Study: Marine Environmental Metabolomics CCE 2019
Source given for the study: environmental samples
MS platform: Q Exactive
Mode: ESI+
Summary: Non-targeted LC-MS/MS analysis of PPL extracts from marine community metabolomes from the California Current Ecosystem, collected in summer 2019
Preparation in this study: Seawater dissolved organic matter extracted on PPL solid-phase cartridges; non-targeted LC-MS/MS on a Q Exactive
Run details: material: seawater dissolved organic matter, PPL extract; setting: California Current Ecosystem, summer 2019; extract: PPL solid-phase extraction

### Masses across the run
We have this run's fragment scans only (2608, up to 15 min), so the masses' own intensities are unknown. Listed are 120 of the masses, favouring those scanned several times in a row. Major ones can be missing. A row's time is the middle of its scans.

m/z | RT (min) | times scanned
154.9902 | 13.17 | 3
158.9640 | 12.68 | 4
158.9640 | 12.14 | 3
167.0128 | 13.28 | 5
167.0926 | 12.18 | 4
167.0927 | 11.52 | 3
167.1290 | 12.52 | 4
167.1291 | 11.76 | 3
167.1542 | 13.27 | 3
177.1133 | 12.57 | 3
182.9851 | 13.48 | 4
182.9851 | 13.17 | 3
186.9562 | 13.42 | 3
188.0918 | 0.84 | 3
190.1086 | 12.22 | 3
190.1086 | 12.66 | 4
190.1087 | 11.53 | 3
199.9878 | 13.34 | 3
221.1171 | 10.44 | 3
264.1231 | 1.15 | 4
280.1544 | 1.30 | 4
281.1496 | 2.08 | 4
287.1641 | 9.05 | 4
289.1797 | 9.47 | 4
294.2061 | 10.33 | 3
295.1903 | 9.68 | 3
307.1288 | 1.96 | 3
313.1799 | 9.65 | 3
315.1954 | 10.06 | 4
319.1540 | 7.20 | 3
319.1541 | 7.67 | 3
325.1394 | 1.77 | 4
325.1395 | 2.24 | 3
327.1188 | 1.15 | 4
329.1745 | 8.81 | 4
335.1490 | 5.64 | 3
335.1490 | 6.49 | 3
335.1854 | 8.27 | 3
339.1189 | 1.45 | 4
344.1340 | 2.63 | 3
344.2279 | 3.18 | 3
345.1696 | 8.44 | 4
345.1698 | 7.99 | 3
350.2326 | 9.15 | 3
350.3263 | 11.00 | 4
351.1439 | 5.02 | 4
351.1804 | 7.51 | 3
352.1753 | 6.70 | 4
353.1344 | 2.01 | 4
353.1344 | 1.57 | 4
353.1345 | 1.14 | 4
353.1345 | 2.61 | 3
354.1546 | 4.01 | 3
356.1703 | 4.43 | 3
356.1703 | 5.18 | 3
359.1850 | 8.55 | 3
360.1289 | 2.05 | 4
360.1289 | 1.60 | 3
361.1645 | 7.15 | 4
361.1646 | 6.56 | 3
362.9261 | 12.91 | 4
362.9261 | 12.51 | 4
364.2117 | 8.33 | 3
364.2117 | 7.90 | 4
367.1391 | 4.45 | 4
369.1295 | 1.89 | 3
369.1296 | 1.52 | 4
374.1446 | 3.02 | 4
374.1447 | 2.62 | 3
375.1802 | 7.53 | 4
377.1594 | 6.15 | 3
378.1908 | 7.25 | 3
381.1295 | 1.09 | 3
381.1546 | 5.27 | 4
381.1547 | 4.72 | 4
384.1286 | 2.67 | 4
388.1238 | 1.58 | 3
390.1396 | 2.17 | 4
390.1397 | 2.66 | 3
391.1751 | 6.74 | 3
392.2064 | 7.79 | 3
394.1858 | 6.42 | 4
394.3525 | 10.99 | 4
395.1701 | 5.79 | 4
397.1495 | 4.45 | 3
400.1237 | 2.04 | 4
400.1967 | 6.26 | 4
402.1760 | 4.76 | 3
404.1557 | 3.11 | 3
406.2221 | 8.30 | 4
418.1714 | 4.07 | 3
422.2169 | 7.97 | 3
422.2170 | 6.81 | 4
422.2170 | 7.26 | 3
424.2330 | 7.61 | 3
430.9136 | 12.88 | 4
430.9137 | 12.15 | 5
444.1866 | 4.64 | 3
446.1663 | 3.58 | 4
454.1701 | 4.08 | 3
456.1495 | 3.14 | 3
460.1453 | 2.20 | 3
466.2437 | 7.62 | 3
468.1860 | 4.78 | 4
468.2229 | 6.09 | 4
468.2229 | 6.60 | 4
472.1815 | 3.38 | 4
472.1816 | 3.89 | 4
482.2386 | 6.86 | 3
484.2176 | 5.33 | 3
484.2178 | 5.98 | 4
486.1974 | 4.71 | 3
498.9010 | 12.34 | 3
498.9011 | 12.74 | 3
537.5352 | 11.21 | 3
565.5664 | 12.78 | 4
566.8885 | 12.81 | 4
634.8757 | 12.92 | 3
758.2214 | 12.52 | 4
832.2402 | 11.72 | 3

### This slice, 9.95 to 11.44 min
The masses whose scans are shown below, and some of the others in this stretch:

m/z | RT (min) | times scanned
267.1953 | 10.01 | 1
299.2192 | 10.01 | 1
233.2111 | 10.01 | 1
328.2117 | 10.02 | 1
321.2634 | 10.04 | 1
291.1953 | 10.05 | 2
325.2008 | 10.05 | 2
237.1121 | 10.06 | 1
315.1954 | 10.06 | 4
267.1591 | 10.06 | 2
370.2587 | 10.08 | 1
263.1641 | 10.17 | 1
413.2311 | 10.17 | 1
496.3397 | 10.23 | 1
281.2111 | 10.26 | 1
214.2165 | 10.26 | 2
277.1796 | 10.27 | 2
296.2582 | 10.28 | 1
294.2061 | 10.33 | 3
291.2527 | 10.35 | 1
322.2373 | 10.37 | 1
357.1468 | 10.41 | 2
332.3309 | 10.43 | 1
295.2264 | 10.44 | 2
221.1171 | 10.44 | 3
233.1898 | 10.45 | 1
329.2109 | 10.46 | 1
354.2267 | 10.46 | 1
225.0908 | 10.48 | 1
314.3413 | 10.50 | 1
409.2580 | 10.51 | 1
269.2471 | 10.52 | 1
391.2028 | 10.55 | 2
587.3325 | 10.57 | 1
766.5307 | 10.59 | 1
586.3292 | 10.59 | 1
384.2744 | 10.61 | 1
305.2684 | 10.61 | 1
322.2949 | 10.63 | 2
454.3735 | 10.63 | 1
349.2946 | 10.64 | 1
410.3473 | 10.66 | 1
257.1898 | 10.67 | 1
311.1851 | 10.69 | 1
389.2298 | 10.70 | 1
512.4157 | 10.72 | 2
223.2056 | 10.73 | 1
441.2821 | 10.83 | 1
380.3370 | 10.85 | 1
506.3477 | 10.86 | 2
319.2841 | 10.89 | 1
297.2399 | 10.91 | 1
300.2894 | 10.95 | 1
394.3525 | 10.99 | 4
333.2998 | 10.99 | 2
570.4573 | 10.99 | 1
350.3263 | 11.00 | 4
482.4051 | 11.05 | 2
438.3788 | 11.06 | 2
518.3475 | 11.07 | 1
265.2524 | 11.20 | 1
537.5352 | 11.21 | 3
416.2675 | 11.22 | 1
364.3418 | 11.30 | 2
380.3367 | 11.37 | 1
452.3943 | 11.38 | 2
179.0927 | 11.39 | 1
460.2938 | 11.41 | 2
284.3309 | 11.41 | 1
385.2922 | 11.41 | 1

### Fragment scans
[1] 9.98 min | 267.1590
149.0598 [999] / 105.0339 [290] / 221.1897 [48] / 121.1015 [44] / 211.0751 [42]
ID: Peaks explained: 149.0598 C9H9O2+, 105.0339 C7H5O+. Tentatively 2-(2-butoxyethoxy)ethyl benzoate, CCCCOCCOCCOC(=O)c1ccccc1 (C15H22O4, [M+H]+). Class: Benzene and substituted derivatives.
Ranked candidates for C15H22O4 [M+H]+:
- 2-(2-butoxyethoxy)ethyl benzoate, CCCCOCCOCCOC(=O)c1ccccc1, p=68%
- other, p=32%

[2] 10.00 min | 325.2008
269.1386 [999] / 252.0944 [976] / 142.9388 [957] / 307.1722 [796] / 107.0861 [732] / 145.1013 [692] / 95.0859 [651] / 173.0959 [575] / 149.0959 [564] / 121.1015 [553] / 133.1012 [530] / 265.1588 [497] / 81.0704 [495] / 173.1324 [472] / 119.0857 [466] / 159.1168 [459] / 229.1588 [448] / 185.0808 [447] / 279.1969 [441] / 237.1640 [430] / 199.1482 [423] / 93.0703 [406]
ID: Assigned ions: 269.1386 C14H21O5+, 149.0959 C10H13O+, 145.1013 C11H13+, 121.1015 C9H13+, 107.0861 C8H11+, 95.0859 C7H11+. Best ion formula, uncertain: C18H29O5+.
Ranked candidates for C18H28O5 [M+H]+:
- Hymeglusin, CC(=CC(=O)O)C=C(C)CC(C)CCCCC1OC(=O)C1CO, p=15%
- other, p=85%

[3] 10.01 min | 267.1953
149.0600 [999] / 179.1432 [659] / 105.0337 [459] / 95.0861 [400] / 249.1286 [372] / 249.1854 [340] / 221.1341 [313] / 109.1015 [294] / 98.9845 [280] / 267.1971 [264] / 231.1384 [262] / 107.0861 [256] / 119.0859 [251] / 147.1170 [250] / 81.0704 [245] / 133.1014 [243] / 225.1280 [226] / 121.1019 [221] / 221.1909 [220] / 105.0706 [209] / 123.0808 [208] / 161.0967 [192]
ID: Fragment formulas: 249.1854 C16H25O2+, 179.1432 C12H19O+, 109.1015 C8H13+, 107.0861 C8H11+, 105.0337 C7H5O+, 95.0861 C7H11+. C16H27O3+; most likely C16H26O3 as [M+H]+. No structure assigned.

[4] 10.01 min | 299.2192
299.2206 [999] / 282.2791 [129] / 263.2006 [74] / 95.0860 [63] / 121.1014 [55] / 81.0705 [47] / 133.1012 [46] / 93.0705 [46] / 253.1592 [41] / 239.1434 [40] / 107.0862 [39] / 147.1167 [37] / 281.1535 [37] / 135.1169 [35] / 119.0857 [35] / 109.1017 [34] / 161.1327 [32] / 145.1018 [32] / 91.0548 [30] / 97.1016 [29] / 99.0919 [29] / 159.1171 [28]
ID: Composition C15H32NaO4+; not identified further. This ion alone may not settle the call.

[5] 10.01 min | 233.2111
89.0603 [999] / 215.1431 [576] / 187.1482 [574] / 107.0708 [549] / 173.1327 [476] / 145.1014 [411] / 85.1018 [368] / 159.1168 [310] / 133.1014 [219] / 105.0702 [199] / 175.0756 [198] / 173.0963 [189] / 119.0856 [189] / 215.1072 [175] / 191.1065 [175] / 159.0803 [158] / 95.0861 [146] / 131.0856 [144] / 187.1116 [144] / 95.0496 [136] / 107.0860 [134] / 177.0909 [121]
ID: Peaks explained: 107.0860 C8H11+, 107.0708 C4H11O3+, 95.0861 C7H11+, 85.1018 C6H13+. Tentatively 2-(2-nonoxyethoxy)ethanol, CCCCCCCCCOCCOCCO or a related isomer (C13H28O3, [M+H]+).

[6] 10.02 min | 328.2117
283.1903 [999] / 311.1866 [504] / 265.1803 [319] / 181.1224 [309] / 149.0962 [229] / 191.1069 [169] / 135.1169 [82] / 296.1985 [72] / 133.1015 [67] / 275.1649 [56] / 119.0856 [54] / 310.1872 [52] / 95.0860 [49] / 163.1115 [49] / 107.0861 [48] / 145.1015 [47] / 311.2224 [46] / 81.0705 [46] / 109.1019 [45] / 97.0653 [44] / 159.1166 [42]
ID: Assigned product ions: 311.1866 C17H27O5+, 265.1803 C16H25O3+. C17H30NO5+; most likely C17H26O5 as [M+NH4]+. No structure assigned.

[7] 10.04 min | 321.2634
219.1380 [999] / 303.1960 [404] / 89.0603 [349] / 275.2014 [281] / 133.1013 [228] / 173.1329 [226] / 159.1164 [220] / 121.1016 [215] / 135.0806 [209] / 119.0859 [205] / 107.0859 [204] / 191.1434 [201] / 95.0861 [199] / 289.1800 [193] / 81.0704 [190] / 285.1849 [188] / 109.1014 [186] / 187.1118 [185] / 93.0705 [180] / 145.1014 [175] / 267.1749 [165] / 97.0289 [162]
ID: Composition C17H37O5+; not identified further. This scan alone may not settle the call.

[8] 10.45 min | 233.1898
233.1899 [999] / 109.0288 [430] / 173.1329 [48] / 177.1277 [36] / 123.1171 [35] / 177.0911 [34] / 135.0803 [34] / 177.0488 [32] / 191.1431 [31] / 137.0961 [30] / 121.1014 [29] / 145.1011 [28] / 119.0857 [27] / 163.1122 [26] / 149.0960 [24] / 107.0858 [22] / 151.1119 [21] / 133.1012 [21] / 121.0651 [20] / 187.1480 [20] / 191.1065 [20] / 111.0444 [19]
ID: Peaks explained: 177.1277 C12H17O+, 173.1329 C13H17+, 135.0803 C9H11O+, 123.1171 C9H15+. Composition C16H25O+; not identified further.

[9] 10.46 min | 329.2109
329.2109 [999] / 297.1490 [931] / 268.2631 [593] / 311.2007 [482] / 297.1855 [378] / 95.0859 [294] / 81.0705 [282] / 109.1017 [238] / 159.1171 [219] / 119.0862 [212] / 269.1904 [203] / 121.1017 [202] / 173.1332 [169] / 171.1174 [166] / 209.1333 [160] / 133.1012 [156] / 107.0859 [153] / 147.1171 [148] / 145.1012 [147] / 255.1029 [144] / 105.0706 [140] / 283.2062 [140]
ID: Composition C21H29O3+; not identified further.

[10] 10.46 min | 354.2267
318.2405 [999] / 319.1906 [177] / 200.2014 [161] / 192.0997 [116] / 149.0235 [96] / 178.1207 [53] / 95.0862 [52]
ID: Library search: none. No confident formula. Mass differences fit H2O + NH3 to 319.1906. Small ions: 95.0862 C7H11+.

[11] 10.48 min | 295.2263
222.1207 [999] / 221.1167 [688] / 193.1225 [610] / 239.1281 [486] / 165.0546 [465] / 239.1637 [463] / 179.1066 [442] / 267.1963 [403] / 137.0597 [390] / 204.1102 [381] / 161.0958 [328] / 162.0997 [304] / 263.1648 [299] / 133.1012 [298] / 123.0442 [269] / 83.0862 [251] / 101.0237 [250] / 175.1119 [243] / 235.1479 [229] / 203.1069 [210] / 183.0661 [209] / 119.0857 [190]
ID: Assigned product ions: 267.1963 C16H27O3+, 193.1225 C12H17O2+, 179.1066 C11H15O2+, 161.0958 C11H13O+, 137.0597 C8H9O2+, 133.1012 C10H13+. Best ion formula, uncertain: C18H31O3+.

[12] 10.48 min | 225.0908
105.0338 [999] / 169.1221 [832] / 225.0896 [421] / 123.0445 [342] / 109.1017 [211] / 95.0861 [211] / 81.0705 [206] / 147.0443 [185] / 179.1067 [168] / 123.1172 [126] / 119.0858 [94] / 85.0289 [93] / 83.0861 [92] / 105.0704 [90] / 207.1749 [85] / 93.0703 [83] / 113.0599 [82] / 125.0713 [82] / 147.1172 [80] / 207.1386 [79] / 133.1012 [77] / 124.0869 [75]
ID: Peaks explained: 123.0445 C7H7O2+, 105.0338 C7H5O+. Composition C15H13O2+; not identified further.

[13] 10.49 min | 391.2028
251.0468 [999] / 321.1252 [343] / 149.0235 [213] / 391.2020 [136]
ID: C22H32O4P+; most likely C22H31O4P as [M+H]+. No structure assigned. Class: Organic phosphoric acids and derivatives.
Ranked candidates for C22H31O4P [M+H]+:
- bis[4-(2-methylbutan-2-yl)phenyl] hydrogen phosphate, CCC(C)(C)c1ccc(OP(=O)(O)Oc2ccc(C(C)(C)CC)cc2)cc1, p=11%
- other, p=89%

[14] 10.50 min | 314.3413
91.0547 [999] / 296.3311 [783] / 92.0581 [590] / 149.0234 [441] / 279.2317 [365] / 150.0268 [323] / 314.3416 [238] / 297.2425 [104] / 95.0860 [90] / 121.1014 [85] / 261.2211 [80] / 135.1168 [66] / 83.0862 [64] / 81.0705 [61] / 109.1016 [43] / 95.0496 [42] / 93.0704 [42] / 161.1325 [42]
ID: Fragments: 296.3311 C20H42N+, 95.0860 C7H11+, 83.0862 C6H11+. C20H44NO+; most likely C20H43NO as [M+H]+. No structure assigned.

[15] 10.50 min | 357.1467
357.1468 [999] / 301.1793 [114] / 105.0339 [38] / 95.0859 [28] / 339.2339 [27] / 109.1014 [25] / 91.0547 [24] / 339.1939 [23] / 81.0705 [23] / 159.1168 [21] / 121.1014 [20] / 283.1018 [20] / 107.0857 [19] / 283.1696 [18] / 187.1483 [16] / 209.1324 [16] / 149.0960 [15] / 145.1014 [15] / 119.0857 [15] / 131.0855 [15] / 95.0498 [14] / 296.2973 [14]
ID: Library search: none. No confident formula. Small ions: 159.1168 C12H15+, 109.1014 C8H13+, 95.0859 C7H11+, 91.0547 C7H7+, 81.0705 C6H9+. Commonly read as 91.0547 (benzyl or tropylium), though other structures fit.

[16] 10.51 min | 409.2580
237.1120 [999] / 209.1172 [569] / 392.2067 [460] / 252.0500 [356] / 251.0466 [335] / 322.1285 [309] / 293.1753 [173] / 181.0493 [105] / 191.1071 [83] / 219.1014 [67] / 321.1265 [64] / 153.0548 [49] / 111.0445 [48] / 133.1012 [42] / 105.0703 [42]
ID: C23H37O6+; most likely C23H36O6 as [M+H]+. No structure assigned.

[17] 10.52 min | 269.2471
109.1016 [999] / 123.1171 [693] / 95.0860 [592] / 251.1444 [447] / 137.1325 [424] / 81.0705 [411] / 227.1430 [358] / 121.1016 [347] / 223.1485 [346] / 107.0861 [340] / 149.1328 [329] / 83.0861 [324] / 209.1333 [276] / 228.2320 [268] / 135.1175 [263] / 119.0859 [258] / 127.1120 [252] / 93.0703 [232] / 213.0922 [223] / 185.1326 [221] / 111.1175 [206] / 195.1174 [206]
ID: C17H33O2+; most likely C17H32O2 as [M+H]+. No structure assigned.

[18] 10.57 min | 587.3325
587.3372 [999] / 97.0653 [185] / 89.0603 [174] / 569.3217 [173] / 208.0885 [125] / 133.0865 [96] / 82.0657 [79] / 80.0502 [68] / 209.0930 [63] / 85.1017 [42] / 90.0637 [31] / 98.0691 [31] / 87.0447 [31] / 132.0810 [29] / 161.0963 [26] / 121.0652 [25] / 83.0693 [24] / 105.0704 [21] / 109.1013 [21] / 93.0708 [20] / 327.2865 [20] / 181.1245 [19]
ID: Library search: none. No confident formula. Small ions: 133.0865 C6H13O3+, 97.0653 C6H9O+, 89.0603 C4H9O2+, 82.0657 C5H8N+, 80.0502 C5H6N+. Commonly read as 133.0865 (polyethylene glycol unit), 89.0603 (polyethylene glycol unit), though other structures fit.

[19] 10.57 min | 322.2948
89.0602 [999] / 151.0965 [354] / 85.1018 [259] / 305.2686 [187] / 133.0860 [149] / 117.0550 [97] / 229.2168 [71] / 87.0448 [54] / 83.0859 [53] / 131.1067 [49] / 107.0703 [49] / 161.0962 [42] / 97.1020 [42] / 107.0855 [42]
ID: Tentatively 2-[2-(2-undecoxyethoxy)ethoxy]ethanol, CCCCCCCCCCCOCCOCCOCCO or a related isomer (C17H36O4, [M+NH4]+). Class: Organooxygen compounds.

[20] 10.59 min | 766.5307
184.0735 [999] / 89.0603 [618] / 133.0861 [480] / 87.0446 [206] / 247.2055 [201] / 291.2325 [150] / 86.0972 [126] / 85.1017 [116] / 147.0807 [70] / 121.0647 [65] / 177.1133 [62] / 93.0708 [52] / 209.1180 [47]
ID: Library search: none. No confident formula. Small ions: 133.0861 C6H13O3+, 89.0603 C4H9O2+, 87.0446 C4H7O2+, 86.0972 C5H12N+, 85.1017 C6H13+. Commonly read as 133.0861 (polyethylene glycol unit), 89.0603 (polyethylene glycol unit), though other structures fit.

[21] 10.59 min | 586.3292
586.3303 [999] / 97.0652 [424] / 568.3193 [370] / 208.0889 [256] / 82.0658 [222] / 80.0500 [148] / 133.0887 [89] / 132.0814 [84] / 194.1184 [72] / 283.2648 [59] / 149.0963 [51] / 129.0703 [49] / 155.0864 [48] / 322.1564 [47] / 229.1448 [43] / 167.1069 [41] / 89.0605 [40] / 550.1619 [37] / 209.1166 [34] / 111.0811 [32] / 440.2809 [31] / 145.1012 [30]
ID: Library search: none. Candidate ion formulas, none certain: C33H49NO6P+ 0.84; C35H44N3O5+ 0.10. Mass differences fit H2O to 568.3193. Small ions: 149.0963 C10H13O+, 132.0814 C9H10N+, 97.0652 C6H9O+, 82.0658 C5H8N+, 80.0500 C5H6N+.

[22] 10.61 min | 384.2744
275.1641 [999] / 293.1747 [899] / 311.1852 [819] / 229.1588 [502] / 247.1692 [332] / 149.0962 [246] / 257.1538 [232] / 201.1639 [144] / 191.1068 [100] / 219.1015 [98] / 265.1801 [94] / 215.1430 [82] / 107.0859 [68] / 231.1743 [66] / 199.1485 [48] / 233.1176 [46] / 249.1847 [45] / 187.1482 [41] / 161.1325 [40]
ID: C21H38NO5+; most likely C21H34O5 as [M+NH4]+. No structure assigned. Much of the strong signal is not assigned to this ion.

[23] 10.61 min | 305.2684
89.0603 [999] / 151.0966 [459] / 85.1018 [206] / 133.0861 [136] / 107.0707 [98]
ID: Elutes with scan 19, and the two masses fit one molecule, C17H36O4, as [M+NH4]+ there and [M+H]+ here. Fragment formulas: 151.0966 C6H15O4+, 107.0707 C4H11O3+, 85.1018 C6H13+. Likely 2-[2-(2-undecoxyethoxy)ethoxy]ethanol, CCCCCCCCCCCOCCOCCOCCO or a close isomer (C17H36O4, [M+H]+). Class: Organooxygen compounds.

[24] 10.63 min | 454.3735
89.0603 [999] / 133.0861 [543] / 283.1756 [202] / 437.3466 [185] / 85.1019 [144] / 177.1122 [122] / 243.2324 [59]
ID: Tentatively CCCCCCCCCCCOCCOCCOCCOCCOCCOCCO or a related isomer (C23H48O7, [M+NH4]+). Class: Organooxygen compounds.

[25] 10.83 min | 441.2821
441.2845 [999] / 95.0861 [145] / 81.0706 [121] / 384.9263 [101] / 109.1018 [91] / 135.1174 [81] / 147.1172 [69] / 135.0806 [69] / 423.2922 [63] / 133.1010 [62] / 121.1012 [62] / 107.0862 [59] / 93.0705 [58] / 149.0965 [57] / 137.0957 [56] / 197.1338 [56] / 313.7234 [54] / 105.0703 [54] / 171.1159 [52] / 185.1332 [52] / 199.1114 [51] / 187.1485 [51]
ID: C22H42NaO7+; most likely C22H42O7 as [M+Na]+. No structure assigned. This ion alone may not settle the call.

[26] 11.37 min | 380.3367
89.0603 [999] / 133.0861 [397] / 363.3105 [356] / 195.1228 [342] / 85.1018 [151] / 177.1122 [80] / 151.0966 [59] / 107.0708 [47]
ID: Likely 3,6,9,12-Tetraoxatetracosan-1-ol, CCCCCCCCCCCCOCCOCCOCCOCCO or a close isomer (C20H42O5, [M+NH4]+). Class: Organooxygen compounds.

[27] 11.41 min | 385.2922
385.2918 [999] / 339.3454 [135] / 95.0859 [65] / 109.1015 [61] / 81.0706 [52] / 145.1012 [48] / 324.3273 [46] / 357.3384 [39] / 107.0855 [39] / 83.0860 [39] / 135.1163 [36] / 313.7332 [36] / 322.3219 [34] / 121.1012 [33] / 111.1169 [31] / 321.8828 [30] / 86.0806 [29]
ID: Elutes with scan 26, and together they fit one molecule, C20H42O5, as [M+NH4]+ there and [M+Na]+ here. That would make the ion C20H42NaO5+.

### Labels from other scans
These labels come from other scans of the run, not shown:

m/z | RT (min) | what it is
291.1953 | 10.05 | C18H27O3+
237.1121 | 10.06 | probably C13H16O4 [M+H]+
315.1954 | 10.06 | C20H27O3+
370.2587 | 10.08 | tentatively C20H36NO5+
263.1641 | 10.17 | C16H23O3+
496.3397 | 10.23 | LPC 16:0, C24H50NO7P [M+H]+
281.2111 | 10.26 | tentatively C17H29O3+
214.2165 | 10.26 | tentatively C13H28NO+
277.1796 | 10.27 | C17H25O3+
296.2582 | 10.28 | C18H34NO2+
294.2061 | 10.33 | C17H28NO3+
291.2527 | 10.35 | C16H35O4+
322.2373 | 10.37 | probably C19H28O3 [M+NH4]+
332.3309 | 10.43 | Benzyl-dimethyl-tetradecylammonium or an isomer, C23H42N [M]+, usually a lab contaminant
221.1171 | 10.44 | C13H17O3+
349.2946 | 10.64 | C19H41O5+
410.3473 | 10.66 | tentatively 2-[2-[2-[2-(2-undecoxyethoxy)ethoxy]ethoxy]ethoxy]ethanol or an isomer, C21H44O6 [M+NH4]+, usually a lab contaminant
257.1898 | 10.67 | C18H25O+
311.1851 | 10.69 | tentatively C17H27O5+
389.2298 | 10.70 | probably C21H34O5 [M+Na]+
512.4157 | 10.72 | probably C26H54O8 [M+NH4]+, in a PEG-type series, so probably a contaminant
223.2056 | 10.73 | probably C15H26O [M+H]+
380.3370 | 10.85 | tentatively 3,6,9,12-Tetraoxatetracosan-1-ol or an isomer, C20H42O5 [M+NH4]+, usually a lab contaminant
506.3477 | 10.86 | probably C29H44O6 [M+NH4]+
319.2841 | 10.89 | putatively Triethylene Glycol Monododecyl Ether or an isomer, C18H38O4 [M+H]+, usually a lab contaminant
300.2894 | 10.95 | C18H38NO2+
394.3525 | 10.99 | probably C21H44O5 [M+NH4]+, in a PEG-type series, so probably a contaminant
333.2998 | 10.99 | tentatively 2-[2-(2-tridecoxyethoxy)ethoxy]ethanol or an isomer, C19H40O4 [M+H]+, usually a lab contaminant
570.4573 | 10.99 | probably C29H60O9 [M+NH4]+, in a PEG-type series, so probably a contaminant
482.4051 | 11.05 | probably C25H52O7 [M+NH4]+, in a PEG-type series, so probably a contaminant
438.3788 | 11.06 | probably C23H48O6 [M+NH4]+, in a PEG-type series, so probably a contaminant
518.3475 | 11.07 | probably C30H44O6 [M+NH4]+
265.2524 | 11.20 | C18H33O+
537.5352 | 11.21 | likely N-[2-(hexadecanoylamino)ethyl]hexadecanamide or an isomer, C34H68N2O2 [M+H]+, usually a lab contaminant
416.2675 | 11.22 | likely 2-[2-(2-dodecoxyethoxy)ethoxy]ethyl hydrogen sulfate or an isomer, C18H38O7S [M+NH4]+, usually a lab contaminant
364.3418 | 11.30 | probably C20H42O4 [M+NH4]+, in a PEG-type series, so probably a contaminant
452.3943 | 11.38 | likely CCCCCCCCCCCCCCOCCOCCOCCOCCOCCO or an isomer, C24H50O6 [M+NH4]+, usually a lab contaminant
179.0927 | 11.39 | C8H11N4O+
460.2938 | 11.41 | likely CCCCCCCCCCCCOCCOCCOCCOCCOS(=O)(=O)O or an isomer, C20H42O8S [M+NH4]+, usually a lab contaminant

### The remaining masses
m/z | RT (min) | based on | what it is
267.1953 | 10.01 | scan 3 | probably C16H26O3 [M+H]+
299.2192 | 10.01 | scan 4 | probably C15H32NaO4+
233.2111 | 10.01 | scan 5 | tentatively 2-(2-nonoxyethoxy)ethanol or an isomer, C13H28O3 [M+H]+, usually a lab contaminant
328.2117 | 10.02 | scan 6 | probably C17H26O5 [M+NH4]+
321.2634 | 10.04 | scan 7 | probably C17H37O5+
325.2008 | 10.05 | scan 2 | tentatively C18H29O5+
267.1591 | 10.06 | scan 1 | tentatively 2-(2-butoxyethoxy)ethyl benzoate, C15H22O4 [M+H]+, usually a lab contaminant
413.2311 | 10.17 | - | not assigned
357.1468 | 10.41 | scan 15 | not assigned
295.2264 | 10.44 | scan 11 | tentatively C18H31O3+
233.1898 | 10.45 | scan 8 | probably C16H25O+
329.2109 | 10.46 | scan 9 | C21H29O3+
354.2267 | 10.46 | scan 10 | not assigned
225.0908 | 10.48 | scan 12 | probably C15H13O2+
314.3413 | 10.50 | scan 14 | probably C20H43NO [M+H]+
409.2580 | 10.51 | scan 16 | probably C23H36O6 [M+H]+
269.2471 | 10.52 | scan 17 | probably C17H32O2 [M+H]+
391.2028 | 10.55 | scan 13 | probably C22H31O4P [M+H]+
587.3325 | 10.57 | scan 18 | not assigned
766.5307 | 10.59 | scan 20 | not assigned
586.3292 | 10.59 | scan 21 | not assigned
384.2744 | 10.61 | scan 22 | probably C21H34O5 [M+NH4]+ (the spectrum may be mixed)
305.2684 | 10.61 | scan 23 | likely 2-[2-(2-undecoxyethoxy)ethoxy]ethanol or an isomer, C17H36O4 [M+H]+, usually a lab contaminant
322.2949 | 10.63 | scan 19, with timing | probably [M+NH4]+ of the molecule that gives 305.2684 (likely 2-[2-(2-undecoxyethoxy)ethoxy]ethanol or an isomer), usually a lab contaminant
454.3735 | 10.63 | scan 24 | tentatively CCCCCCCCCCCOCCOCCOCCOCCOCCOCCO or an isomer, C23H48O7 [M+NH4]+, usually a lab contaminant
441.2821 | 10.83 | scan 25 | probably C22H42O7 [M+Na]+
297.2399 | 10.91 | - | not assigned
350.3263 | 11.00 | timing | probably [M+NH4]+ of the molecule that gives 333.2998 (tentatively 2-[2-(2-tridecoxyethoxy)ethoxy]ethanol or an isomer), usually a lab contaminant
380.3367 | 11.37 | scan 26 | likely 3,6,9,12-Tetraoxatetracosan-1-ol or an isomer, C20H42O5 [M+NH4]+, usually a lab contaminant
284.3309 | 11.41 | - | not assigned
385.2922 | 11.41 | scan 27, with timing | probably [M+Na]+ of the molecule that gives 380.3367 (likely 3,6,9,12-Tetraoxatetracosan-1-ol or an isomer), usually a lab contaminant

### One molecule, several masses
- At 10.61 min, 2 masses probably come from one molecule, likely 2-[2-(2-undecoxyethoxy)ethoxy]ethanol or an isomer (C17H36O4), usually a lab contaminant: 305.2684 [M+H]+ and 322.2949 [M+NH4]+.
- At 10.99 min, 2 masses probably come from one molecule, tentatively 2-[2-(2-tridecoxyethoxy)ethoxy]ethanol or an isomer (C19H40O4), usually a lab contaminant: 333.2998 [M+H]+ and 350.3263 [M+NH4]+.
- At 11.37 min, 2 masses probably come from one molecule, likely 3,6,9,12-Tetraoxatetracosan-1-ol or an isomer (C20H42O5), usually a lab contaminant: 380.3367 [M+NH4]+ and 385.2922 [M+Na]+.